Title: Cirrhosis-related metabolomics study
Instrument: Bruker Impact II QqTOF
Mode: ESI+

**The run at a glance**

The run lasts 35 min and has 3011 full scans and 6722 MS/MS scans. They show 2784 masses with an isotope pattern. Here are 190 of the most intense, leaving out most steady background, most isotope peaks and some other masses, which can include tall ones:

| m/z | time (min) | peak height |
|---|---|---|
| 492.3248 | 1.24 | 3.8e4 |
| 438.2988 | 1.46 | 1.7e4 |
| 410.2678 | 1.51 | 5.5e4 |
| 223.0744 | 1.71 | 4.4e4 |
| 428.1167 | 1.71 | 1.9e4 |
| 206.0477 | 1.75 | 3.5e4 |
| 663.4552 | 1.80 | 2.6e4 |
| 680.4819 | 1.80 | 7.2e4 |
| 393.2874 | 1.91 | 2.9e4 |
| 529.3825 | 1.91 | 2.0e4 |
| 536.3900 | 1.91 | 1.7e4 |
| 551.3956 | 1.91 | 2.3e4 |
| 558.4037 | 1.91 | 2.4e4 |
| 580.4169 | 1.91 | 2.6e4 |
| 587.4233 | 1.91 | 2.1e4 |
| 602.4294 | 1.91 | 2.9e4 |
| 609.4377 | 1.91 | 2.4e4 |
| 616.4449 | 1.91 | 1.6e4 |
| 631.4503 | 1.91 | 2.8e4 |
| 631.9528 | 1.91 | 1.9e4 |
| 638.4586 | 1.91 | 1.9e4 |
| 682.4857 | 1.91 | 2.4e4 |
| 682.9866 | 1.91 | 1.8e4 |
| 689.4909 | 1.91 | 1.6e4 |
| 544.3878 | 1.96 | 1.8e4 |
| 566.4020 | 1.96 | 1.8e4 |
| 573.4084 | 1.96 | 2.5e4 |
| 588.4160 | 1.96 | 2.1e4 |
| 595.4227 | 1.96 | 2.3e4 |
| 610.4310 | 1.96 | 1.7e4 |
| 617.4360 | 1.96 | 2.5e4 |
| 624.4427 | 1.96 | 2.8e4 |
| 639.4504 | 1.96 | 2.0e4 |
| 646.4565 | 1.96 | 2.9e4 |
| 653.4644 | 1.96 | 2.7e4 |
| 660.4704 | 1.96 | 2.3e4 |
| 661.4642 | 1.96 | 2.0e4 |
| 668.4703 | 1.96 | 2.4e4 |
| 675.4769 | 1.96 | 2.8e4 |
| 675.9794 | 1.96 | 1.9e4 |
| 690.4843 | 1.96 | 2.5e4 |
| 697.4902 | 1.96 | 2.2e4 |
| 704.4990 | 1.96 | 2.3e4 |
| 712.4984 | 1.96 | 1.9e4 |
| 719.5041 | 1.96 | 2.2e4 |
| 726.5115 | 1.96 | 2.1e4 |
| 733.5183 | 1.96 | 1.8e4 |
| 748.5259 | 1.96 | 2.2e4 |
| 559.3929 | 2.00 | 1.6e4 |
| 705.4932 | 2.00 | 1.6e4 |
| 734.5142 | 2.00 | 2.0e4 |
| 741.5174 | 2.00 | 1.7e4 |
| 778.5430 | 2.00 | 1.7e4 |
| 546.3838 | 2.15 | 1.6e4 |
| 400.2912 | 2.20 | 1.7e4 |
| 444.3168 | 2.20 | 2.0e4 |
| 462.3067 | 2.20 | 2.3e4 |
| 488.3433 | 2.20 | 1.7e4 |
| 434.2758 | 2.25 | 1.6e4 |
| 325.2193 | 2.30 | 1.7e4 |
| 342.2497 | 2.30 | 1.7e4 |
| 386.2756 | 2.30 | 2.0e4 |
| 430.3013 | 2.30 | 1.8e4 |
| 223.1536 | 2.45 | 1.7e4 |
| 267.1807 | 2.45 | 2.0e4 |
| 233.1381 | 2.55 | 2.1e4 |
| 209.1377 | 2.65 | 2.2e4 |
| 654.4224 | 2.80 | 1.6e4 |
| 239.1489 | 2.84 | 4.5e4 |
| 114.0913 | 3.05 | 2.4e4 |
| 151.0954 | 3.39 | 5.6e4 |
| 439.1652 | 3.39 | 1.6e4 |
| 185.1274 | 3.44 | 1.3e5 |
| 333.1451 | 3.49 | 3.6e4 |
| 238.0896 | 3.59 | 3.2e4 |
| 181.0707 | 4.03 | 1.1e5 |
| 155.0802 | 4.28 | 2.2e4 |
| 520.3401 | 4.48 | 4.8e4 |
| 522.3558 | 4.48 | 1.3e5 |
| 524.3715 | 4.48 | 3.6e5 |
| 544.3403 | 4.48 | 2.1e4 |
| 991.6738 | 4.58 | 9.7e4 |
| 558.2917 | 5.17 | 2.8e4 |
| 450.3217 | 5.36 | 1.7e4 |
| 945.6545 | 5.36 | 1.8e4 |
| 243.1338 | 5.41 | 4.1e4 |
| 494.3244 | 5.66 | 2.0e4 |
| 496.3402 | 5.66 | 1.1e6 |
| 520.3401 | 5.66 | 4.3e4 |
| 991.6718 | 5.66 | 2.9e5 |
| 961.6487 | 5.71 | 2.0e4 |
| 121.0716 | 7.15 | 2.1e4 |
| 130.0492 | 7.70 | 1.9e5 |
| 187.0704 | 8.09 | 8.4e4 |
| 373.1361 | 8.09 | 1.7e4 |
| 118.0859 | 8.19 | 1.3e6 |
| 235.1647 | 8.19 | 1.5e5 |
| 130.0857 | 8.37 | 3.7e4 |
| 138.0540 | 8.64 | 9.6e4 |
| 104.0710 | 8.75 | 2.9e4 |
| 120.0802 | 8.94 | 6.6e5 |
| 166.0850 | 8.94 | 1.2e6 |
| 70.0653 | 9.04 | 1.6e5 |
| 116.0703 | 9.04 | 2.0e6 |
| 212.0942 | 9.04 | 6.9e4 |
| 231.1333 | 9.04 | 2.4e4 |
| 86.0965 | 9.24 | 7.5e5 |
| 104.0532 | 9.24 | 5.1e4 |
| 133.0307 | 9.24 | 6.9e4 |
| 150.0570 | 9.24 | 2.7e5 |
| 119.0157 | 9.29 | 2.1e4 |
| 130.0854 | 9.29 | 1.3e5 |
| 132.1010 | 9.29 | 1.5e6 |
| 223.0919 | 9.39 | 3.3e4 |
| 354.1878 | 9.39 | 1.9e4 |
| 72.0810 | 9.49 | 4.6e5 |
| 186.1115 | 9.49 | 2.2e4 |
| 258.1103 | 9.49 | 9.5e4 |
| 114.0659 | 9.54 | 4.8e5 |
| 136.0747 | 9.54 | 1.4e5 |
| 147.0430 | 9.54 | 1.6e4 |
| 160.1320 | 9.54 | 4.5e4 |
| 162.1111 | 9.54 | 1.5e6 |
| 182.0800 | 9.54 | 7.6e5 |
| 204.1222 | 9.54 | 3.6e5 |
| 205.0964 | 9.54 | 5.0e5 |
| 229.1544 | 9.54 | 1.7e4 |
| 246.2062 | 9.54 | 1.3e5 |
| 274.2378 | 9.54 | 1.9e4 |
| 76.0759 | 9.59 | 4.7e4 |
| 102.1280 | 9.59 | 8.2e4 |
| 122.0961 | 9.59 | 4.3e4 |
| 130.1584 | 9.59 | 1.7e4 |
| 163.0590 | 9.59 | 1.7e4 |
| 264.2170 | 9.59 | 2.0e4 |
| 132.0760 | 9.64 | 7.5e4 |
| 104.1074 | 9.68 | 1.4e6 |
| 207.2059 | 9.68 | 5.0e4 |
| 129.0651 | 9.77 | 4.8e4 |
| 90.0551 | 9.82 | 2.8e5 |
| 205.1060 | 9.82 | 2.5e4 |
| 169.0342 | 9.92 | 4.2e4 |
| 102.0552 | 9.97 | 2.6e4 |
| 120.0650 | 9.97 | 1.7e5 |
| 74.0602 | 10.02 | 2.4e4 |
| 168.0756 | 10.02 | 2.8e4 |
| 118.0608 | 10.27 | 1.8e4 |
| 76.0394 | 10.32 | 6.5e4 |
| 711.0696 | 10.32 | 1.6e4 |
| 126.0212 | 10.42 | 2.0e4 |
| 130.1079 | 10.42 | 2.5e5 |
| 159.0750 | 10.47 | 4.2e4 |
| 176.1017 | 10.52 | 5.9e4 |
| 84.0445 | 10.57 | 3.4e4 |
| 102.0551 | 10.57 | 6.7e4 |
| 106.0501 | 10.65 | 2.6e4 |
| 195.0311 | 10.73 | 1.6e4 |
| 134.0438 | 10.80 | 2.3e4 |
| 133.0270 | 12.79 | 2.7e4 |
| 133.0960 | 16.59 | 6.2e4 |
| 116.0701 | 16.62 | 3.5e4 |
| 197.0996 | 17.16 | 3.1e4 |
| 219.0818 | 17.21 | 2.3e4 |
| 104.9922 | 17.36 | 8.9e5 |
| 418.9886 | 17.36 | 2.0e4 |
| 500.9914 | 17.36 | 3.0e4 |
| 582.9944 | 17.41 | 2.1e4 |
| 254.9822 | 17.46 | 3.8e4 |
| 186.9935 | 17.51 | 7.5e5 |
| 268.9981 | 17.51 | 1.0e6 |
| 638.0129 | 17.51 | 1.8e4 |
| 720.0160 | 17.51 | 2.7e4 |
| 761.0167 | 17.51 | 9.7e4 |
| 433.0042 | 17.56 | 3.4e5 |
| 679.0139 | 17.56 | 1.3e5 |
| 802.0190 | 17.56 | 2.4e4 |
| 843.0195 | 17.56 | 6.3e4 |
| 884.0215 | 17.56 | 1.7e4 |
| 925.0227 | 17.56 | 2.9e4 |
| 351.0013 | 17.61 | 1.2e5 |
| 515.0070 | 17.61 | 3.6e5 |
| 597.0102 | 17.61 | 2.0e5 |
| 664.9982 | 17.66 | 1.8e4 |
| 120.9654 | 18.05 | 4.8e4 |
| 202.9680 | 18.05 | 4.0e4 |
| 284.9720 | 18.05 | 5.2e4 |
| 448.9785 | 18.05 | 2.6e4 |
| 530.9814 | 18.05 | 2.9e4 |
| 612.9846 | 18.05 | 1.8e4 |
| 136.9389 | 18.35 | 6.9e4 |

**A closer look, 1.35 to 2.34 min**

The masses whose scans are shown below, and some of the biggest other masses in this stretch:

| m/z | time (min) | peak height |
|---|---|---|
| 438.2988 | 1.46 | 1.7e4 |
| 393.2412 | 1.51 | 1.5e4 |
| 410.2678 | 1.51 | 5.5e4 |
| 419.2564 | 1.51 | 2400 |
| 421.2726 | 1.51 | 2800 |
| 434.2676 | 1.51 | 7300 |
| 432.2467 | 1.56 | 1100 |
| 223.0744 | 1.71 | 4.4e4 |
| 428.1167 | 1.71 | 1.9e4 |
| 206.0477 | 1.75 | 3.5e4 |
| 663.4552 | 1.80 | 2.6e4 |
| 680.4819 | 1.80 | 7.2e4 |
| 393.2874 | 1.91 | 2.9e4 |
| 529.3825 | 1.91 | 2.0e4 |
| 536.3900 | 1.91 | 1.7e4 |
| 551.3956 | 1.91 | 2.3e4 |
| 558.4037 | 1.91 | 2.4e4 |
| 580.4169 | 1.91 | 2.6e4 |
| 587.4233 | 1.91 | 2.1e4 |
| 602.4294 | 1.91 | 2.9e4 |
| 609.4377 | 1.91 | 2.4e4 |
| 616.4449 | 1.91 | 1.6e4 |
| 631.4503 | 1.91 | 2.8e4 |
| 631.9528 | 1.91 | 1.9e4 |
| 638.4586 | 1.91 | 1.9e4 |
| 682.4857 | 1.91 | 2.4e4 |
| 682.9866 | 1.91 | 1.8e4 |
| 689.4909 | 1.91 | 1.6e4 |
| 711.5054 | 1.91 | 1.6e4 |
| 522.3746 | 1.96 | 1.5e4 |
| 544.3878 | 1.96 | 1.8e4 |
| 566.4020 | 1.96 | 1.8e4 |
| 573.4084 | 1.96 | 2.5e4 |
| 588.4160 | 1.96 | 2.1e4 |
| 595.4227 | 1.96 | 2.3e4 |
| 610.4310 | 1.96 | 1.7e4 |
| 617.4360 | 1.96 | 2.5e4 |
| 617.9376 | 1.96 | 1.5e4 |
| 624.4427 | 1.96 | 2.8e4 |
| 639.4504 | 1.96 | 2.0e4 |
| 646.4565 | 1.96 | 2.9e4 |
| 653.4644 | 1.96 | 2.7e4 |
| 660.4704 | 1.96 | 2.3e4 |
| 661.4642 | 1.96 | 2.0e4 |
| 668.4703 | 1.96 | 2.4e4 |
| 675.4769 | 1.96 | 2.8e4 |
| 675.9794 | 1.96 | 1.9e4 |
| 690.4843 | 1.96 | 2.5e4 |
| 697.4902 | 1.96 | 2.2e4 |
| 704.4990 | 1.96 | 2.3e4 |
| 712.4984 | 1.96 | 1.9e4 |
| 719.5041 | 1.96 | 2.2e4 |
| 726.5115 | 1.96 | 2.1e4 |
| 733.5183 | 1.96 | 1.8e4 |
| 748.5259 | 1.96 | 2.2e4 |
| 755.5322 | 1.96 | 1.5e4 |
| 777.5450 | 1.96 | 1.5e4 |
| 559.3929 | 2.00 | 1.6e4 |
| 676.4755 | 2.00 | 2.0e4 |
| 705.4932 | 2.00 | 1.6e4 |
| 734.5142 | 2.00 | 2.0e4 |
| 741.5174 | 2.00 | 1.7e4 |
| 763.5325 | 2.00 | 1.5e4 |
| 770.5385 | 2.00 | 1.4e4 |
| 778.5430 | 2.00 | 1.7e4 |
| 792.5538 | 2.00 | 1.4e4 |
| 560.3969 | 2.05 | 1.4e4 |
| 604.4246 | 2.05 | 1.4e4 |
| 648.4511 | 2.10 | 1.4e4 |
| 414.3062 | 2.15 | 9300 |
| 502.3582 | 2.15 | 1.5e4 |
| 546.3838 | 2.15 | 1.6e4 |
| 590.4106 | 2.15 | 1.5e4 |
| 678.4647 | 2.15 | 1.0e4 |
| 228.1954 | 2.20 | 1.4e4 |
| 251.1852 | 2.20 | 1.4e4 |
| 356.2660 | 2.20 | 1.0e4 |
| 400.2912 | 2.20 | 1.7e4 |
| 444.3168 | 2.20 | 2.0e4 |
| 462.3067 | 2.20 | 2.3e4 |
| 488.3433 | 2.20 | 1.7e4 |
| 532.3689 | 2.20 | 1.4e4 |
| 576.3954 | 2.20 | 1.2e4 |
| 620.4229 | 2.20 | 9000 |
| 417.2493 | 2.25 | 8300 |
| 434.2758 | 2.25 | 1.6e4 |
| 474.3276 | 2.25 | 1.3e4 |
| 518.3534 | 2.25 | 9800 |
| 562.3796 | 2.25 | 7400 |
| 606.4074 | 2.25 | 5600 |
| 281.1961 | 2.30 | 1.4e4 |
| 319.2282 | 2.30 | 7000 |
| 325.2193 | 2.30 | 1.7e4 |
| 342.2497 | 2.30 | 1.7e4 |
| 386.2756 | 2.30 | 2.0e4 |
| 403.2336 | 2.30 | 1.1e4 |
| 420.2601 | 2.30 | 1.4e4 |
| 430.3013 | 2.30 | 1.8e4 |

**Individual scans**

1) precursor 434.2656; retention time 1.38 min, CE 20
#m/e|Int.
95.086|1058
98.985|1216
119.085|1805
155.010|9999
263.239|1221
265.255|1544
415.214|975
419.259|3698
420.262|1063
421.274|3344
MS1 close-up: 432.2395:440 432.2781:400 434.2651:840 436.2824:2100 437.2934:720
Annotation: Ion formula C21H41NO6P+; adduct and structure open. This ion alone may not settle the call. Estimated probability 0.93.
Annotated peaks:
- 95.086 C7H11+
- 98.985 H4O4P+
- 119.085 C9H11+
- 155.010 C3H8O5P+
- 263.239 C18H31O+
- 265.255 C18H33O+

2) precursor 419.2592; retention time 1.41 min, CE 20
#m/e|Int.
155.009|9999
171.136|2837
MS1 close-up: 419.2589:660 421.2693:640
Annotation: Tentative composition C21H40O6P+. A better scan would help confirm this. Estimated probability 0.74.
Annotated peaks:
- 155.009 C3H8O5P+
- 171.136 C10H19O2+

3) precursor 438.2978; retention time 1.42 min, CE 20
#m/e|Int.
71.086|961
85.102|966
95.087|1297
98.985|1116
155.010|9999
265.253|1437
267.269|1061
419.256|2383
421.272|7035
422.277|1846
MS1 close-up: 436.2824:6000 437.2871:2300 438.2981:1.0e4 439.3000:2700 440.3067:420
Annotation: Ion formula C21H45NO6P+; adduct and structure open. Estimated probability 0.99.
Chance of each structure for C21H41O6P [M+NH4]+:
- CPA(18:0/0:0), CCCCCCCCCCCCCCCCCC(=O)OCC1COP(=O)(O)O1, p=45%
- CCCCCCCC=CCCCCCCCCC1OCC(COP(=O)(O)O)O1, p=3%
- other, p=52%
Annotated peaks:
- 71.086 C5H11+
- 85.102 C6H13+
- 95.087 C7H11+
- 98.985 H4O4P+
- 155.010 C3H8O5P+
- 265.253 C18H33O+
- 267.269 C18H35O+
- 421.272 C21H42O6P+ (loss of NH3)

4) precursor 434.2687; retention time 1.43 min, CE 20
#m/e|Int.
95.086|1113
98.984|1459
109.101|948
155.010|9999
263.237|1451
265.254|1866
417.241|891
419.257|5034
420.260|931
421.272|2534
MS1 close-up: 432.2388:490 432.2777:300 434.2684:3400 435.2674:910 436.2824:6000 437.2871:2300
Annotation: Ion formula C21H41NO6P+; adduct and structure open. This ion alone may not settle the call. Estimated probability 0.93.
Annotated peaks:
- 95.086 C7H11+
- 98.984 H4O4P+
- 109.101 C8H13+
- 155.010 C3H8O5P+
- 263.237 C18H31O+
- 265.254 C18H33O+
- 417.241 C21H38O6P+ (loss of NH3)

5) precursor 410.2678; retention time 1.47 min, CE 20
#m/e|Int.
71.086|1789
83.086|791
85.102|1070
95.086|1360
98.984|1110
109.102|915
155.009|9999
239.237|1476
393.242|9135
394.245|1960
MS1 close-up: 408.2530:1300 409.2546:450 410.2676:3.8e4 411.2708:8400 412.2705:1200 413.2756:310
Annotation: Ion formula C19H41NO6P+; adduct and structure open. This ion alone may not settle the call. Estimated probability 0.93.
Annotated peaks:
- 71.086 C5H11+
- 83.086 C6H11+
- 85.102 C6H13+
- 95.086 C7H11+
- 98.984 H4O4P+
- 109.102 C8H13+
- 155.009 C3H8O5P+
- 239.237 C16H31O+
- 393.242 C19H38O6P+ (loss of NH3)

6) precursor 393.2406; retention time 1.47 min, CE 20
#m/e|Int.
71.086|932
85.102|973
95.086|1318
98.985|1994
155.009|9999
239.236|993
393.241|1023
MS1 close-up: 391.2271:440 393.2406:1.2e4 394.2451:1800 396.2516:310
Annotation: Elutes with scan 5, and together they fit one molecule, C19H40NO6P, as [M+H]+ there and [M+H-NH3]+ here. So this ion is probably C19H38O6P+.
Chance of each structure for C19H37O6P [M+H]+:
- CPA(16:0/0:0), CCCCCCCCCCCCCCCC(=O)OCC1COP(=O)(O)O1, p=33%
- other, p=67%
Annotated peaks:
- 71.086 C5H11+
- 85.102 C6H13+
- 95.086 C7H11+
- 98.985 H4O4P+
- 155.009 C3H8O5P+
- 239.236 C16H31O+
- 393.241 precursor

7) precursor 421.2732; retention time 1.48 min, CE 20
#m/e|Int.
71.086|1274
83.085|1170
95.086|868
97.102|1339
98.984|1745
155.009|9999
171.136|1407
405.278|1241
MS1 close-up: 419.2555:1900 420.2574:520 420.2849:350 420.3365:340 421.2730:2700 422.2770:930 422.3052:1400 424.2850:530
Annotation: Comes out with scan 3, whose fragments include this mass, so it may be a piece broken off in the ion source. Going by this scan only: Tentatively the lipid LPA O-18:2 (C21H41O6P, [M+H]+). Estimated probability 0.52.
Annotated peaks:
- 71.086 C5H11+
- 83.085 C6H11+
- 95.086 C7H11+
- 97.102 C7H13+
- 98.984 H4O4P+
- 155.009 C3H8O5P+

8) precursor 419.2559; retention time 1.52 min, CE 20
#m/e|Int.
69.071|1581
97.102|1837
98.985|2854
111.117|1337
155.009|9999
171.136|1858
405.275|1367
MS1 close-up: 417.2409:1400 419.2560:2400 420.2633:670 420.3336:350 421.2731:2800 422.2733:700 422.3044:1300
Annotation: Tentative composition C21H40O6P+. A better scan would help confirm this. Estimated probability 0.74.
Annotated peaks:
- 69.071 C5H9+
- 97.102 C7H13+
- 98.985 H4O4P+
- 111.117 C8H15+
- 155.009 C3H8O5P+
- 171.136 C10H19O2+

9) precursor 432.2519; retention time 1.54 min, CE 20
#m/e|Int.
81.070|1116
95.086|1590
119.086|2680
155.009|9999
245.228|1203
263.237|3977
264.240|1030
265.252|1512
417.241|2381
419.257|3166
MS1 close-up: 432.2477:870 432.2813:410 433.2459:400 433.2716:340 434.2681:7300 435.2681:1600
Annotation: Comes out with scan 5, and the two masses fit one molecule, C19H40NO6P, as [M+H]+ there and [M+Na]+ here. The ion is then C19H40NNaO6P+.
Annotated peaks:
- 81.070 C6H9+
- 95.086 C7H11+
- 119.086 C9H11+
- 245.228 C18H29+

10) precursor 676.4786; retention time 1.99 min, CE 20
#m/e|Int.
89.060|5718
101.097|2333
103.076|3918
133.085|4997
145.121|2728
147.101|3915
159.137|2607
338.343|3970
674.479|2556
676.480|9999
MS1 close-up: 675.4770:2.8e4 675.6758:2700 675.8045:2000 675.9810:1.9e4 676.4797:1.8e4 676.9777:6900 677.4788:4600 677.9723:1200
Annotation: Ion formula C32H70NO13+; adduct and structure open. Estimated probability 0.98.
Annotated peaks:
- 89.060 C4H9O2+
- 101.097 C6H13O+
- 103.076 C5H11O2+
- 133.085 C6H13O3+
- 145.121 C8H17O2+
- 147.101 C7H15O3+
- 159.137 C9H19O2+
- 338.343 C22H44NO+
- 676.480 precursor

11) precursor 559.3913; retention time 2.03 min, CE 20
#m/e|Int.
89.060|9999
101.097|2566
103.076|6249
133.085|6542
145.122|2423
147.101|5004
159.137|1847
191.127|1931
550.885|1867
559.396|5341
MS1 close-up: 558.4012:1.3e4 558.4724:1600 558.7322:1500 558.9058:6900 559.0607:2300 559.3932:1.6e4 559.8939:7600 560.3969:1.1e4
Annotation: Reads as multiply charged ion. This ion alone may not settle the call. Estimated probability 0.90. The spectrum may be mixed.

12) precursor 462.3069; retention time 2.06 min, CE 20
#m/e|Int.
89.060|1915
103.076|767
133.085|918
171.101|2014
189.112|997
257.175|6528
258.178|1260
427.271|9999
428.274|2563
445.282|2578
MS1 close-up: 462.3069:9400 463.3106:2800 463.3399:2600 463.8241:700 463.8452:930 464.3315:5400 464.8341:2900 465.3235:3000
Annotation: Ion C23H44NO8+, likely [M+NH4]+ of C23H40O8; structure open. Estimated probability 0.95.
Chance of each structure for C23H40O8 [M+NH4]+:
- CC(C)(COC(=O)CCCCCCCC(=O)O)COC(=O)CCCCCCCC(=O)O (in silico), p=7%
- O=C(O)CCCCCCCC(=O)OCCCCCOC(=O)CCCCCCCC(=O)O (in silico), p=7%
- other, p=86%
Annotated peaks:
- 89.060 C4H9O2+
- 103.076 C5H11O2+
- 133.085 C6H13O3+
- 171.101 C9H15O3+
- 189.112 C9H17O4+
- 257.175 C14H25O4+
- 427.271 C23H39O7+ (loss of H2O + NH3)
- 445.282 C23H41O8+ (loss of NH3)

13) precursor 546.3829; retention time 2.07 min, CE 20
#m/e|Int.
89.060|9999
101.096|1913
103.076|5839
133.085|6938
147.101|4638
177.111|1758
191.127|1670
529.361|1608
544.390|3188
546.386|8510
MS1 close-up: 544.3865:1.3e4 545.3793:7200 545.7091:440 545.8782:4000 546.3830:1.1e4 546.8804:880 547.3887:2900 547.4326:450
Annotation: Ion C25H56NO11+, likely [M+NH4]+ of C25H52O11; structure open. Estimated probability 0.93.
Annotated peaks:
- 89.060 C4H9O2+
- 101.096 C6H13O+
- 103.076 C5H11O2+
- 133.085 C6H13O3+
- 147.101 C7H15O3+
- 177.111 C8H17O4+
- 191.127 C9H19O4+
- 529.361 C25H53O11+ (loss of NH3)
- 546.386 precursor

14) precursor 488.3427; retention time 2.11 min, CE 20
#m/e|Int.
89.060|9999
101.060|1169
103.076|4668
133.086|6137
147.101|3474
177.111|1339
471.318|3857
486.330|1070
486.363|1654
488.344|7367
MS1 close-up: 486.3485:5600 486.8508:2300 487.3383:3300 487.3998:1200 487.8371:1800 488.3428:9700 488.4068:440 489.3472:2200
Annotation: Ion C22H50NO10+, likely [M+NH4]+ of C22H46O10; structure open. Estimated probability 0.89.
Annotated peaks:
- 89.060 C4H9O2+
- 101.060 C5H9O2+
- 103.076 C5H11O2+
- 133.086 C6H13O3+
- 147.101 C7H15O3+
- 177.111 C8H17O4+
- 471.318 C22H47O10+ (loss of NH3)
- 488.344 precursor

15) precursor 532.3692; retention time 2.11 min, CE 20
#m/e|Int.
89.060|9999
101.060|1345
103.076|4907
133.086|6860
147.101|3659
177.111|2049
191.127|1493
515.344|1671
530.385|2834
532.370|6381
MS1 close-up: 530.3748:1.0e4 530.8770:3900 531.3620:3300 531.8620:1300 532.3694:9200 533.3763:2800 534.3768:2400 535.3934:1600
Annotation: Ion C24H54NO11+, likely [M+NH4]+ of C24H50O11; structure open. Estimated probability 0.93.
Chance of each structure for C24H50O11 [M+NH4]+:
- COCCOCCOCCOCCOCCOCCOCCOCCOCCOCCOC(C)C, p=11%
- other, p=89%
Annotated peaks:
- 89.060 C4H9O2+
- 101.060 C5H9O2+
- 103.076 C5H11O2+
- 133.086 C6H13O3+
- 147.101 C7H15O3+
- 177.111 C8H17O4+
- 191.127 C9H19O4+
- 515.344 C24H51O11+ (loss of NH3)
- 532.370 precursor

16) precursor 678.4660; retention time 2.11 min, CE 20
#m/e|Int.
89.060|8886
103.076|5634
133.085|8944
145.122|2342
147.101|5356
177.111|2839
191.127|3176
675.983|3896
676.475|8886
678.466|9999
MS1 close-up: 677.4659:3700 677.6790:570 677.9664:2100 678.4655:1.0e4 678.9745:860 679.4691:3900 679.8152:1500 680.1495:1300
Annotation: Ion C31H68NO14+, likely [M+NH4]+ of C31H64O14; structure open. Estimated probability 0.87.
Chance of each structure for C31H64O14 [M+NH4]+:
- CCCCOCCOCCOCCOCCOCCOCCOCCOCCOCCOCCOCCOCCOCCOC (in silico), p=11%
- CCCOCC(C)OCC(C)OCCOCCOCCOCCOCCOCCOCCOCCOCCOCCOCCO, p=4%
- other, p=85%
Annotated peaks:
- 89.060 C4H9O2+
- 103.076 C5H11O2+
- 133.085 C6H13O3+
- 145.122 C8H17O2+
- 147.101 C7H15O3+
- 177.111 C8H17O4+
- 191.127 C9H19O4+
- 678.466 precursor

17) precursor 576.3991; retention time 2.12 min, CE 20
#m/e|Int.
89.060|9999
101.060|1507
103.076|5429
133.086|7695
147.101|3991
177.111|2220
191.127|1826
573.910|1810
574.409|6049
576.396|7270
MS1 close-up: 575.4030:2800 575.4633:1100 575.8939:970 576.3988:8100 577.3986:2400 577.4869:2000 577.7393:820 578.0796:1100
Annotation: Ion C26H58NO12+, likely [M+NH4]+ of C26H54O12; structure open. Estimated probability 0.94. Likely class: Organooxygen compounds.
Chance of each structure for C26H54O12 [M+NH4]+:
- CCCCOCCOCCOCCOCCOCCOCCOCCOCCOCCOCCOCCO, p=7%
- CC(COCCOCCOCCOCCO)OCC(C)OCC(C)OCC(C)OCCOCCOCCO (in silico), p=3%
- other, p=90%
Annotated peaks:
- 89.060 C4H9O2+
- 101.060 C5H9O2+
- 103.076 C5H11O2+
- 133.086 C6H13O3+
- 147.101 C7H15O3+
- 177.111 C8H17O4+
- 191.127 C9H19O4+
- 576.396 precursor

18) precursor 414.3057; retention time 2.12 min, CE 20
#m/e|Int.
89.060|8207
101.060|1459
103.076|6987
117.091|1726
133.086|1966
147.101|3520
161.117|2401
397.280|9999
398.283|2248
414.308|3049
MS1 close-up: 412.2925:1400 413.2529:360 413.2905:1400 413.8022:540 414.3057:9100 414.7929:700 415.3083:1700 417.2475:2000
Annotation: Ion C19H44NO8+, likely [M+NH4]+ of C19H40O8; structure open. Estimated probability 0.84.
Annotated peaks:
- 89.060 C4H9O2+
- 101.060 C5H9O2+
- 103.076 C5H11O2+
- 117.091 C6H13O2+
- 133.086 C6H13O3+
- 147.101 C7H15O3+
- 161.117 C8H17O3+
- 397.280 C19H41O8+ (loss of NH3)
- 414.308 precursor

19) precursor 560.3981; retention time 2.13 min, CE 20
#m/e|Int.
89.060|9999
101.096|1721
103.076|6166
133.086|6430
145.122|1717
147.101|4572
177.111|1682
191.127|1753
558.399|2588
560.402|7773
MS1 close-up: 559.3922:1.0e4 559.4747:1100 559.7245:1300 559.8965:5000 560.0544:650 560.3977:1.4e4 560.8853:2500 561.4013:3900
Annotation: Ion C26H58NO11+, likely [M+NH4]+ of C26H54O11; structure open. Estimated probability 0.92.
Annotated peaks:
- 89.060 C4H9O2+
- 101.096 C6H13O+
- 103.076 C5H11O2+
- 133.086 C6H13O3+
- 145.122 C8H17O2+
- 147.101 C7H15O3+
- 177.111 C8H17O4+
- 191.127 C9H19O4+
- 560.402 precursor

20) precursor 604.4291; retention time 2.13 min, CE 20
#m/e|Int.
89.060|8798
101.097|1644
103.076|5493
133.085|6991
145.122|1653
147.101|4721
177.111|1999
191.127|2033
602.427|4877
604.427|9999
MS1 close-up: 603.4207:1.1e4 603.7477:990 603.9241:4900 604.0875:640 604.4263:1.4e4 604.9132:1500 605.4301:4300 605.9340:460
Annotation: Ion C28H62NO12+, likely [M+NH4]+ of C28H58O12; structure open. A better scan would help confirm this. Estimated probability 0.85.
Annotated peaks:
- 89.060 C4H9O2+
- 101.097 C6H13O+
- 103.076 C5H11O2+
- 133.085 C6H13O3+
- 145.122 C8H17O2+
- 147.101 C7H15O3+
- 177.111 C8H17O4+
- 191.127 C9H19O4+
- 604.427 precursor

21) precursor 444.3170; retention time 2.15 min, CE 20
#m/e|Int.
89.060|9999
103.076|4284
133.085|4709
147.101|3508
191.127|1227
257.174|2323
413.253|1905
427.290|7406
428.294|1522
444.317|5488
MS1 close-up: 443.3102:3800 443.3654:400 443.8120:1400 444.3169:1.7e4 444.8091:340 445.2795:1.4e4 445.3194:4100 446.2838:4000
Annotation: Ion C20H46NO9+, likely [M+NH4]+ of C20H42O9; structure open. A better scan would help confirm this. Estimated probability 0.87.
Annotated peaks:
- 89.060 C4H9O2+
- 103.076 C5H11O2+
- 133.085 C6H13O3+
- 147.101 C7H15O3+
- 191.127 C9H19O4+
- 427.290 C20H43O9+ (loss of NH3)
- 444.317 precursor

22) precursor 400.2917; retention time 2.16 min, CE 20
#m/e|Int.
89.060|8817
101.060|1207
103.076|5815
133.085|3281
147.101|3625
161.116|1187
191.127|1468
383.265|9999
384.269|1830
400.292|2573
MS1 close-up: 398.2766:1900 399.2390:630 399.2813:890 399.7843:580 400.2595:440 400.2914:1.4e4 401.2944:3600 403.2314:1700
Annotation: Ion C18H42NO8+, likely [M+NH4]+ of C18H38O8; structure open. Estimated probability 0.83.
Annotated peaks:
- 89.060 C4H9O2+
- 101.060 C5H9O2+
- 103.076 C5H11O2+
- 133.085 C6H13O3+
- 147.101 C7H15O3+
- 161.116 C8H17O3+
- 191.127 C9H19O4+
- 383.265 C18H39O8+ (loss of NH3)
- 400.292 precursor

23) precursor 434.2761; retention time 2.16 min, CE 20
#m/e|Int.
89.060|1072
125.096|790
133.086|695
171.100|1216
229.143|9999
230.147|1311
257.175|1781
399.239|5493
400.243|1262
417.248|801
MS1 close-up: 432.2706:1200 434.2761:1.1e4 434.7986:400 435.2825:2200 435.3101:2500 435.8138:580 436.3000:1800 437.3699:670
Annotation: Ion C21H40NO8+, likely [M+NH4]+ of C21H36O8; structure open. A better scan would help confirm this. Estimated probability 0.93.
Chance of each structure for C21H36O8 [M+NH4]+:
- 9-[2-(8-carboxyoctanoyloxy)propoxy]-9-oxononanoic acid, CC(COC(=O)CCCCCCCC(=O)O)OC(=O)CCCCCCCC(=O)O, p=7%
- CC(C)(COC(=O)CCCCCCCC(=O)O)COC(=O)CCCCCC(=O)O (in silico), p=5%
- other, p=88%
Annotated peaks:
- 89.060 C4H9O2+
- 125.096 C8H13O+
- 133.086 C6H13O3+
- 171.100 C9H15O3+
- 229.143 C12H21O4+
- 257.175 C14H25O4+
- 399.239 C21H35O7+ (loss of H2O + NH3)
- 417.248 C21H37O8+ (loss of NH3)

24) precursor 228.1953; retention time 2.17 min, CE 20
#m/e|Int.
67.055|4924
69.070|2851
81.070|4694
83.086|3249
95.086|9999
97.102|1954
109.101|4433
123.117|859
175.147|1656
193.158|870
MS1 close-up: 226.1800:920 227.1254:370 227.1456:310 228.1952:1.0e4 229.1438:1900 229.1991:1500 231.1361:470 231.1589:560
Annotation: Ion formula C13H26NO2+; adduct and structure open. A better scan would help confirm this. Estimated probability 0.98.
Annotated peaks:
- 67.055 C5H7+
- 69.070 C5H9+
- 81.070 C6H9+
- 83.086 C6H11+
- 95.086 C7H11+
- 97.102 C7H13+
- 109.101 C8H13+
- 123.117 C9H15+
- 175.147 C13H19+ (loss of 2 H2O + NH3)
- 193.158 C13H21O+ (loss of H2O + NH3)

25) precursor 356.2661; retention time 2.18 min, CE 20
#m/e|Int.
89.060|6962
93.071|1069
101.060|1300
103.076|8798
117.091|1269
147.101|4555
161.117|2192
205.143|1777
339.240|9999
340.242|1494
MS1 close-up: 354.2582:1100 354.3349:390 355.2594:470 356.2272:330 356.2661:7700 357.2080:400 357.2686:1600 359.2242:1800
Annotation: Ion C16H38NO7+, likely [M+NH4]+ of C16H34O7; structure open. Estimated probability 0.94.
Chance of each structure for C16H34O7 [M+NH4]+:
- OCCCOCCCOCCCOCCCOCCOCCO (in silico), p=7%
- CC(O)COC(C)COC(C)COC(C)COCCOCCO, p=4%
- other, p=89%
Annotated peaks:
- 89.060 C4H9O2+
- 93.071 C7H9+
- 101.060 C5H9O2+
- 103.076 C5H11O2+
- 117.091 C6H13O2+
- 147.101 C7H15O3+
- 161.117 C8H17O3+
- 339.240 C16H35O7+ (loss of NH3)

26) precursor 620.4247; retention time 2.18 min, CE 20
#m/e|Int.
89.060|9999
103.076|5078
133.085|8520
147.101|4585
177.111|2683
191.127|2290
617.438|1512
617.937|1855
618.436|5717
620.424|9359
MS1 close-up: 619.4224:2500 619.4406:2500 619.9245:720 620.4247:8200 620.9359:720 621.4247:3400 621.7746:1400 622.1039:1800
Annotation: Ion C28H62NO13+, likely [M+NH4]+ of C28H58O13; structure open. Estimated probability 0.91.
Annotated peaks:
- 89.060 C4H9O2+
- 103.076 C5H11O2+
- 133.085 C6H13O3+
- 147.101 C7H15O3+
- 177.111 C8H17O4+
- 191.127 C9H19O4+
- 620.424 precursor

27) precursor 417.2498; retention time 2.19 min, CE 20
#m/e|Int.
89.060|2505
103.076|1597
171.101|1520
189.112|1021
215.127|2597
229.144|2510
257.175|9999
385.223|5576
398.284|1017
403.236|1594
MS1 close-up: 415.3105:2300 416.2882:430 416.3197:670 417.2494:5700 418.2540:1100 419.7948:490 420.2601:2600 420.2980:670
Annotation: Elutes with scan 23, and the two masses fit one molecule, C21H36O8, as [M+NH4]+ there and [M+H]+ here. So this ion is probably C21H37O8+.
Annotated peaks:
- 89.060 C4H9O2+
- 103.076 C5H11O2+
- 171.101 C9H15O3+
- 189.112 C9H17O4+
- 215.127 C11H19O4+
- 229.144 C12H21O4+
- 257.175 C14H25O4+
- 385.223 C20H33O7+ (loss of CH4O)
- 403.236 C20H35O8+ (loss of CH2)

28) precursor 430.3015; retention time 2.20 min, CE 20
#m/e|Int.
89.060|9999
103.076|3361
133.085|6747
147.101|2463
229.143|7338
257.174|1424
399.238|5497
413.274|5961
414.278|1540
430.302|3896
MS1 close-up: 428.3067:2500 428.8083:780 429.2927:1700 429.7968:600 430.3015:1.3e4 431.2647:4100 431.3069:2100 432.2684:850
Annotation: Ion C19H44NO9+, likely [M+NH4]+ of C19H40O9; structure open. Estimated probability 0.89. Likely class: Organooxygen compounds.
Annotated peaks:
- 89.060 C4H9O2+
- 103.076 C5H11O2+
- 133.085 C6H13O3+
- 147.101 C7H15O3+
- 229.143 C12H21O4+
- 413.274 C19H41O9+ (loss of NH3)
- 430.302 precursor

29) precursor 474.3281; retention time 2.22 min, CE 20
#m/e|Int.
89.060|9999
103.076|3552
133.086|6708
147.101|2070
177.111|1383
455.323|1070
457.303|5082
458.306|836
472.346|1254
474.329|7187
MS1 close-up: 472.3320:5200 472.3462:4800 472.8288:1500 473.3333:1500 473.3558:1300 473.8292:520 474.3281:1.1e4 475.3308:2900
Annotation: Ion C21H48NO10+, likely [M+NH4]+ of C21H44O10; structure open. Estimated probability 0.88.
Annotated peaks:
- 89.060 C4H9O2+
- 103.076 C5H11O2+
- 133.086 C6H13O3+
- 147.101 C7H15O3+
- 177.111 C8H17O4+
- 457.303 C21H45O10+ (loss of NH3)
- 474.329 precursor

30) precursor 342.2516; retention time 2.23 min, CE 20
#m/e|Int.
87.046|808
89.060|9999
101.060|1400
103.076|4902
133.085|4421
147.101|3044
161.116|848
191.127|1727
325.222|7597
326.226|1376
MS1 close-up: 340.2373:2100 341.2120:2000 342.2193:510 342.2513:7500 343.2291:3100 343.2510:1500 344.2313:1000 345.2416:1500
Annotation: Ion C15H36NO7+, likely [M+NH4]+ of C15H32O7; structure open. Estimated probability 0.82. Likely class: Organooxygen compounds. A better scan would help confirm this.
Chance of each structure for C15H32O7 [M+NH4]+:
- CCOCCOCCOCCOCCOCCOCCOC, p=9%
- COCCOCCCOCCOCCOCCOCCOC (in silico), p=7%
- other, p=84%
Annotated peaks:
- 87.046 C4H7O2+
- 89.060 C4H9O2+
- 101.060 C5H9O2+
- 103.076 C5H11O2+
- 133.085 C6H13O3+
- 147.101 C7H15O3+
- 161.116 C8H17O3+
- 325.222 C15H33O7+ (loss of NH3)

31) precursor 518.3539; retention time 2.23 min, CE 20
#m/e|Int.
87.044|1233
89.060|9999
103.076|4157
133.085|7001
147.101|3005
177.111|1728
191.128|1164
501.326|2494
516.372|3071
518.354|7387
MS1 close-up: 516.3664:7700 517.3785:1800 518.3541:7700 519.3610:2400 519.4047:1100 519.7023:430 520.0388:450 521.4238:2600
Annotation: Tentative composition C23H52NO11+. This spectrum alone may not be enough to confirm it. Estimated probability 0.57.
Chance of each structure for C23H48O11 [M+NH4]+:
- CCOCCOCCOCCOCCOCCOCCOCCOCCOCCOCCOC, p=5%
- COCCOCCOCCOCCCOCCOCCOCCOCCOCCOCCOC (in silico), p=5%
- other, p=90%
Annotated peaks:
- 87.044 C4H7O2+
- 89.060 C4H9O2+
- 103.076 C5H11O2+
- 133.085 C6H13O3+
- 147.101 C7H15O3+
- 177.111 C8H17O4+
- 191.128 C9H19O4+
- 501.326 C23H49O11+ (loss of NH3)
- 518.354 precursor

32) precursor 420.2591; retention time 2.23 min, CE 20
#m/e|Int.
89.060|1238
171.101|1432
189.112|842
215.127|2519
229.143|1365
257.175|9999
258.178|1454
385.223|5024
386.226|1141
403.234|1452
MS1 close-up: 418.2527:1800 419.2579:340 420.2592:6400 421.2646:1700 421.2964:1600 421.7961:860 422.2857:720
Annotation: Ion C20H38NO8+, likely [M+NH4]+ of C20H34O8; structure open. Estimated probability 0.95.
Chance of each structure for C20H34O8 [M+NH4]+:
- CC(C)(COC(=O)CCCCCCCC(=O)O)COC(=O)CCCCC(=O)O (in silico), p=21%
- other, p=79%
Annotated peaks:
- 89.060 C4H9O2+
- 171.101 C9H15O3+
- 189.112 C9H17O4+
- 215.127 C11H19O4+
- 229.143 C12H21O4+
- 257.175 C14H25O4+
- 385.223 C20H33O7+ (loss of H2O + NH3)
- 403.234 C20H35O8+ (loss of NH3)

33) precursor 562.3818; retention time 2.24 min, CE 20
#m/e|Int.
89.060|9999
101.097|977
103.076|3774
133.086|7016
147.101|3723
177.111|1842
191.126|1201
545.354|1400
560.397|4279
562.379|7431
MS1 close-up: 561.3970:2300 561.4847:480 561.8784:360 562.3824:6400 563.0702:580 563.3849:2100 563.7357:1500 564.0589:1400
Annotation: Ion C25H56NO12+, likely [M+NH4]+ of C25H52O12; structure open. Estimated probability 0.92. Likely class: Organooxygen compounds. A better scan would help confirm this.
Chance of each structure for C25H52O12 [M+NH4]+:
- CC(C)OCCOCCOCCOCCOCCOCCOCCOCCOCCOCCOCCO, p=5%
- CCOCCOCCOCCOCCOCCOCCOCCOCCOCCOCCOCCOC, p=4%
- CC(COCCOCCOCCOCCOCCO)OCC(C)OCC(C)OCCOCCOCCO (in silico), p=4%
- other, p=87%
Annotated peaks:
- 89.060 C4H9O2+
- 101.097 C6H13O+
- 103.076 C5H11O2+
- 133.086 C6H13O3+
- 147.101 C7H15O3+
- 177.111 C8H17O4+
- 191.126 C9H19O4+
- 545.354 C25H53O12+ (loss of NH3)
- 562.379 precursor

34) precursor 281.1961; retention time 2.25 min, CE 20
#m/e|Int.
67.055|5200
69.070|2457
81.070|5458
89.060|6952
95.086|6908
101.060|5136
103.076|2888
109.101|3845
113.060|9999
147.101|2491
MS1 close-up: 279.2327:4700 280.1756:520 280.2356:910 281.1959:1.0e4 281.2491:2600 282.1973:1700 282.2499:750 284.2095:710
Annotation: Tentative composition C13H29O6+. This ion alone may not settle the call. Estimated probability 0.82.
Annotated peaks:
- 67.055 C5H7+
- 69.070 C5H9+
- 81.070 C6H9+
- 89.060 C4H9O2+
- 95.086 C7H11+
- 101.060 C5H9O2+
- 103.076 C5H11O2+
- 109.101 C8H13+
- 113.060 C6H9O2+
- 147.101 C7H15O3+

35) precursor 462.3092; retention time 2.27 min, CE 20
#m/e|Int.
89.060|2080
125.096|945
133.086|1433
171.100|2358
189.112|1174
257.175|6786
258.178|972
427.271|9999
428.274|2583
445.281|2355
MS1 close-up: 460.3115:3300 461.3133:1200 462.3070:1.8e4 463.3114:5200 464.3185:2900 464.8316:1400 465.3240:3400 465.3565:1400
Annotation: Ion C23H44NO8+, likely [M+NH4]+ of C23H40O8; structure open. A better scan would help confirm this. Estimated probability 0.83.
Chance of each structure for C23H40O8 [M+NH4]+:
- CC(C)(COC(=O)CCCCCCCC(=O)O)COC(=O)CCCCCCCC(=O)O (in silico), p=6%
- O=C(O)CCCCCCCC(=O)OCCCCCOC(=O)CCCCCCCC(=O)O (in silico), p=5%
- other, p=89%
Annotated peaks:
- 89.060 C4H9O2+
- 125.096 C8H13O+
- 133.086 C6H13O3+
- 171.100 C9H15O3+
- 189.112 C9H17O4+
- 257.175 C14H25O4+
- 427.271 C23H39O7+ (loss of H2O + NH3)
- 445.281 C23H41O8+ (loss of NH3)

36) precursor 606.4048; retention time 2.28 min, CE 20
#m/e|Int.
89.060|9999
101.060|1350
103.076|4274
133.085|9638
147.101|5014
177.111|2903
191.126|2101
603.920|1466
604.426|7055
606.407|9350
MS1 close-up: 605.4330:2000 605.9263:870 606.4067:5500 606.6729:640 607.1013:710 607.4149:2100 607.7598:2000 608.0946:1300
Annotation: Tentative composition C27H60NO13+. This spectrum alone may not be enough to confirm it. Estimated probability 0.82.
Annotated peaks:
- 89.060 C4H9O2+
- 101.060 C5H9O2+
- 103.076 C5H11O2+
- 133.085 C6H13O3+
- 147.101 C7H15O3+
- 177.111 C8H17O4+
- 191.126 C9H19O4+
- 606.407 precursor

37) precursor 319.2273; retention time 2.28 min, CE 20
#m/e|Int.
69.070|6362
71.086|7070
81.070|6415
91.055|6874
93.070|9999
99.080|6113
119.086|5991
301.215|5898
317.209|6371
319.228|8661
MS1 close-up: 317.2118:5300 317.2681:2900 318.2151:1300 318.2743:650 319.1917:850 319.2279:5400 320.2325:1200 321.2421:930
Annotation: Ion formula C20H31O3+; adduct and structure open. Estimated probability 1.00.
Annotated peaks:
- 69.070 C5H9+
- 71.086 C5H11+
- 81.070 C6H9+
- 91.055 C7H7+
- 93.070 C7H9+
- 99.080 C6H11O+
- 119.086 C9H11+
- 301.215 C20H29O2+ (loss of H2O)
- 319.228 precursor

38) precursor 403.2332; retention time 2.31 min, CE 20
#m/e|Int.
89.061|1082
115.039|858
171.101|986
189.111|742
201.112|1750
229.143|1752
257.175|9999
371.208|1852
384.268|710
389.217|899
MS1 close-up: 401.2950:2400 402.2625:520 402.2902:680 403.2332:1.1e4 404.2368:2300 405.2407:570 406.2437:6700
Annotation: Appears at about the same time as scan 32, and together they fit one molecule, C20H34O8, as [M+NH4]+ there and [M+H]+ here. The ion is then C20H35O8+.
Chance of each structure for C20H34O8 [M+H]+:
- CC(C)(COC(=O)CCCCCCCC(=O)O)COC(=O)CCCCC(=O)O (in silico), p=12%
- other, p=88%
Annotated peaks:
- 89.061 C4H9O2+
- 115.039 C5H7O3+
- 171.101 C9H15O3+
- 189.111 C9H17O4+
- 201.112 C10H17O4+
- 229.143 C12H21O4+
- 257.175 C14H25O4+
- 371.208 C19H31O7+ (loss of CH4O)
- 389.217 C19H33O8+ (loss of CH2)

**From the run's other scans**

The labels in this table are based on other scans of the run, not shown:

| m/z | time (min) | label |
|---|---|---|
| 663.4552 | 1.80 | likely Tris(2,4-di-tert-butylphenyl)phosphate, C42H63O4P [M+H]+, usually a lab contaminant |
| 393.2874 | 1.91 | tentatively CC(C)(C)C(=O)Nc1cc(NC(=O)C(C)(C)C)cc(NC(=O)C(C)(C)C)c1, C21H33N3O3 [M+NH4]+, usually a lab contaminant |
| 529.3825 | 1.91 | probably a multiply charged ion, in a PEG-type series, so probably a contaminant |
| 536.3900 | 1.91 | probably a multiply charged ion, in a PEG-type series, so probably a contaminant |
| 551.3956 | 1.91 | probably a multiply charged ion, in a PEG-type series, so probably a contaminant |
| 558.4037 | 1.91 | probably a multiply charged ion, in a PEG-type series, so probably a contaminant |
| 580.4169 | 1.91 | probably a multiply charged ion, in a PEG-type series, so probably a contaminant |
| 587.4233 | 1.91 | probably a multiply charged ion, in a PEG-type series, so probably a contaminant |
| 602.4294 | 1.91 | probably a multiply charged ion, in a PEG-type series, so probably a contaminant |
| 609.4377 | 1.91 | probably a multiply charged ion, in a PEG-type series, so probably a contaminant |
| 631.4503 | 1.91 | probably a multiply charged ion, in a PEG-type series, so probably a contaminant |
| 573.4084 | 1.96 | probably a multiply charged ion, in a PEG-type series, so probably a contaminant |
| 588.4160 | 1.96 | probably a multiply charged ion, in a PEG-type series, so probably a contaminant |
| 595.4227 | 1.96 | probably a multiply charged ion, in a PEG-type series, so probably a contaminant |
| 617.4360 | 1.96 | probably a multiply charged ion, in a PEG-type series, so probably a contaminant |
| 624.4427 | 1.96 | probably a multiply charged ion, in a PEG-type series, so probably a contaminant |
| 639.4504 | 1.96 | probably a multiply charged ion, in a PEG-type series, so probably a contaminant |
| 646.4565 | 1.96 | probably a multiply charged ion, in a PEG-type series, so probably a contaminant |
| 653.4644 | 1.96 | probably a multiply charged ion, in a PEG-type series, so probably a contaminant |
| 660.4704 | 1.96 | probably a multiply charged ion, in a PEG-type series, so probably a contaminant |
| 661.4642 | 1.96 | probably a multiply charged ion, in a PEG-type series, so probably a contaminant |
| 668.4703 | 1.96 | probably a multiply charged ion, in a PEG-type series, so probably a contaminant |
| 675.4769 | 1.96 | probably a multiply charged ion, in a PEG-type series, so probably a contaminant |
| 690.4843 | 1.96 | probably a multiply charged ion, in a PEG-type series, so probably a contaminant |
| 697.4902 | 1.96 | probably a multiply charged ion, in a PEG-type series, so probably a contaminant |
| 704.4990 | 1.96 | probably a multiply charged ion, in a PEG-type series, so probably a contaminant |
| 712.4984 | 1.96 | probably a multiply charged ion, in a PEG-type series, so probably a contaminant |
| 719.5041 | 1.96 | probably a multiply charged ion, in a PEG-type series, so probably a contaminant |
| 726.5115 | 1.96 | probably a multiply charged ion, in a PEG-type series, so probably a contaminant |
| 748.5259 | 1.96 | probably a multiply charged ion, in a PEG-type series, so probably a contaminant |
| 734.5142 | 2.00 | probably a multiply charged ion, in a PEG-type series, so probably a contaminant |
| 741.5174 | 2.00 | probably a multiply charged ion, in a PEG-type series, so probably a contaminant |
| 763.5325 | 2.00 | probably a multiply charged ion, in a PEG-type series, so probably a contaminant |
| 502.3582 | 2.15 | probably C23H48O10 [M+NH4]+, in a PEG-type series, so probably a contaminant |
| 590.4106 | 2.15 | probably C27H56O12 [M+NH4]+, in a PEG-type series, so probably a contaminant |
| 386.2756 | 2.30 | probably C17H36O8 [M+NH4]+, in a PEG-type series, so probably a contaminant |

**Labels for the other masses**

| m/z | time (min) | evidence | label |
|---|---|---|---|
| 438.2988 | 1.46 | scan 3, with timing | probably [M+NH4]+ of the molecule that gives 421.2726 (tentatively LPA O-18:2) |
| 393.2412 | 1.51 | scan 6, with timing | probably [M+H-NH3]+ of the molecule that gives 410.2678 (C19H40NO6P) |
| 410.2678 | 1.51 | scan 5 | probably C19H41NO6P+, which with 432.2467 and 393.2412 fits [M+H]+ of C19H40NO6P |
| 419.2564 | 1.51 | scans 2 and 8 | tentatively C21H40O6P+ |
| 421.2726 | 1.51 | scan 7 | tentatively LPA O-18:2, C21H41O6P [M+H]+ |
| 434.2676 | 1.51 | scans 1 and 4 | probably C21H41NO6P+ |
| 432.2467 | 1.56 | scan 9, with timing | probably [M+Na]+ of the molecule that gives 410.2678 (C19H40NO6P) |
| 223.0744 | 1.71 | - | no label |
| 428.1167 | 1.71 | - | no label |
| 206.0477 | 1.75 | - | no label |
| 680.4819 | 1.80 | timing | probably [M+NH4]+ of the molecule that gives 663.4552 (likely Tris(2,4-di-tert-butylphenyl)phosphate), usually a lab contaminant |
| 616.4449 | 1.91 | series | probably a PEG-type polymer or detergent, one of a series 44.026 Da apart in neutral mass |
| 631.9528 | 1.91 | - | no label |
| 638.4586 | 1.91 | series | probably a PEG-type polymer or detergent, one of a series 44.026 Da apart in neutral mass |
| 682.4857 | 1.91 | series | probably a PEG-type polymer or detergent, one of a series 44.026 Da apart in neutral mass |
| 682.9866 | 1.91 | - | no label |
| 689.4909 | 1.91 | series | probably a PEG-type polymer or detergent, one of a series 44.026 Da apart in neutral mass |
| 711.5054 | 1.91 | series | probably a PEG-type polymer or detergent, one of a series 44.026 Da apart in neutral mass |
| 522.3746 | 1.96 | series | probably a PEG-type polymer or detergent, one of a series 44.026 Da apart in neutral mass |
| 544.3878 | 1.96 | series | probably a PEG-type polymer or detergent, one of a series 44.026 Da apart in neutral mass |
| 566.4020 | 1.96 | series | probably a PEG-type polymer or detergent, one of a series 44.026 Da apart in neutral mass |
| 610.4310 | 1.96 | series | probably a PEG-type polymer or detergent, one of a series 44.026 Da apart in neutral mass |
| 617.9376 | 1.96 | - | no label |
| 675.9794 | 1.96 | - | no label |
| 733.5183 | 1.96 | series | probably a PEG-type polymer or detergent, one of a series 44.026 Da apart in neutral mass |
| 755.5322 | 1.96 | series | probably a PEG-type polymer or detergent, one of a series 44.026 Da apart in neutral mass |
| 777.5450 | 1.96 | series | probably a PEG-type polymer or detergent, one of a series 44.026 Da apart in neutral mass |
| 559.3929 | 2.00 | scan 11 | probably a multiply charged ion, in a PEG-type series, so probably a contaminant |
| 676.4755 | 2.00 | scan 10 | C32H70NO13+ |
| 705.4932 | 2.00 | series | probably a PEG-type polymer or detergent, one of a series 44.026 Da apart in neutral mass |
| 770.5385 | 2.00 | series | probably a PEG-type polymer or detergent, one of a series 44.026 Da apart in neutral mass |
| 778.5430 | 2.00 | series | probably a PEG-type polymer or detergent, one of a series 44.026 Da apart in neutral mass |
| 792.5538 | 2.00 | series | probably a PEG-type polymer or detergent, one of a series 44.026 Da apart in neutral mass |
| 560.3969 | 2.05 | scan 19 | probably C26H54O11 [M+NH4]+ |
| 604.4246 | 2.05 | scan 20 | probably C28H58O12 [M+NH4]+ |
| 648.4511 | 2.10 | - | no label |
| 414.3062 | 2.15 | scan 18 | probably C19H40O8 [M+NH4]+, in a PEG-type series, so probably a contaminant |
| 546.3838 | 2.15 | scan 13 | probably C25H52O11 [M+NH4]+, in a PEG-type series, so probably a contaminant |
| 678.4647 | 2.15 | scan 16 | probably C31H64O14 [M+NH4]+, in a PEG-type series, so probably a contaminant |
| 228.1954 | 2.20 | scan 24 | probably C13H26NO2+ |
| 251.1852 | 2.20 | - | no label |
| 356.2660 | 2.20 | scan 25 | probably C16H34O7 [M+NH4]+, in a PEG-type series, so probably a contaminant |
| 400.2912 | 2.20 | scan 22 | probably C18H38O8 [M+NH4]+, in a PEG-type series, so probably a contaminant |
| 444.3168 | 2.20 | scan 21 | probably C20H42O9 [M+NH4]+, in a PEG-type series, so probably a contaminant |
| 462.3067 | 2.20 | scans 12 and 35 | probably C23H40O8 [M+NH4]+ |
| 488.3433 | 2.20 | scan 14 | probably C22H46O10 [M+NH4]+, in a PEG-type series, so probably a contaminant |
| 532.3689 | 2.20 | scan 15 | probably C24H50O11 [M+NH4]+, in a PEG-type series, so probably a contaminant |
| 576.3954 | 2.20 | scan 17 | probably C26H54O12 [M+NH4]+, in a PEG-type series, so probably a contaminant |
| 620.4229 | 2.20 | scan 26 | probably C28H58O13 [M+NH4]+, in a PEG-type series, so probably a contaminant |
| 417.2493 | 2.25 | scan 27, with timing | probably [M+H]+ of the molecule that gives 434.2758 (C21H36O8) |
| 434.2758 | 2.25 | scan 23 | probably C21H36O8 [M+NH4]+ |
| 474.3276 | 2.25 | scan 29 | probably C21H44O10 [M+NH4]+, in a PEG-type series, so probably a contaminant |
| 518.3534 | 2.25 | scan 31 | tentatively C23H52NO11+, in a PEG-type series, so probably a contaminant |
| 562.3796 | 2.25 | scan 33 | probably C25H52O12 [M+NH4]+, in a PEG-type series, so probably a contaminant |
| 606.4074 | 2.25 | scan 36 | tentatively C27H60NO13+, in a PEG-type series, so probably a contaminant |
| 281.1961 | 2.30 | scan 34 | tentatively C13H29O6+ |
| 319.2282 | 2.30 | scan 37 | C20H31O3+ |
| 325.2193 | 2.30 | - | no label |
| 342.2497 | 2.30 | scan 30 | probably C15H32O7 [M+NH4]+, in a PEG-type series, so probably a contaminant |
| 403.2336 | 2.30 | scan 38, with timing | probably [M+H]+ of the molecule that gives 420.2601 (C20H34O8) |
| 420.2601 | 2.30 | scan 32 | probably C20H34O8 [M+NH4]+ |
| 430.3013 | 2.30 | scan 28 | probably C19H40O9 [M+NH4]+, in a PEG-type series, so probably a contaminant |

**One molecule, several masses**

- At 1.51 min, 2 masses probably come from one molecule, tentatively LPA O-18:2 (C21H41O6P): 421.2726 [M+H]+ and 438.2988 [M+NH4]+.
- At 1.51 min, 3 masses probably come from one molecule, C19H40NO6P: 410.2678 [M+H]+, 432.2467 [M+Na]+ and 393.2412 [M+H-NH3]+.
- At 1.80 min, 2 masses probably come from one molecule, likely Tris(2,4-di-tert-butylphenyl)phosphate (C42H63O4P), usually a lab contaminant: 663.4552 [M+H]+ and 680.4819 [M+NH4]+.
- At 2.25 min, 2 masses probably come from one molecule, C21H36O8: 434.2758 [M+NH4]+ and 417.2493 [M+H]+.
- At 2.30 min, 2 masses probably come from one molecule, C20H34O8: 420.2601 [M+NH4]+ and 403.2336 [M+H]+.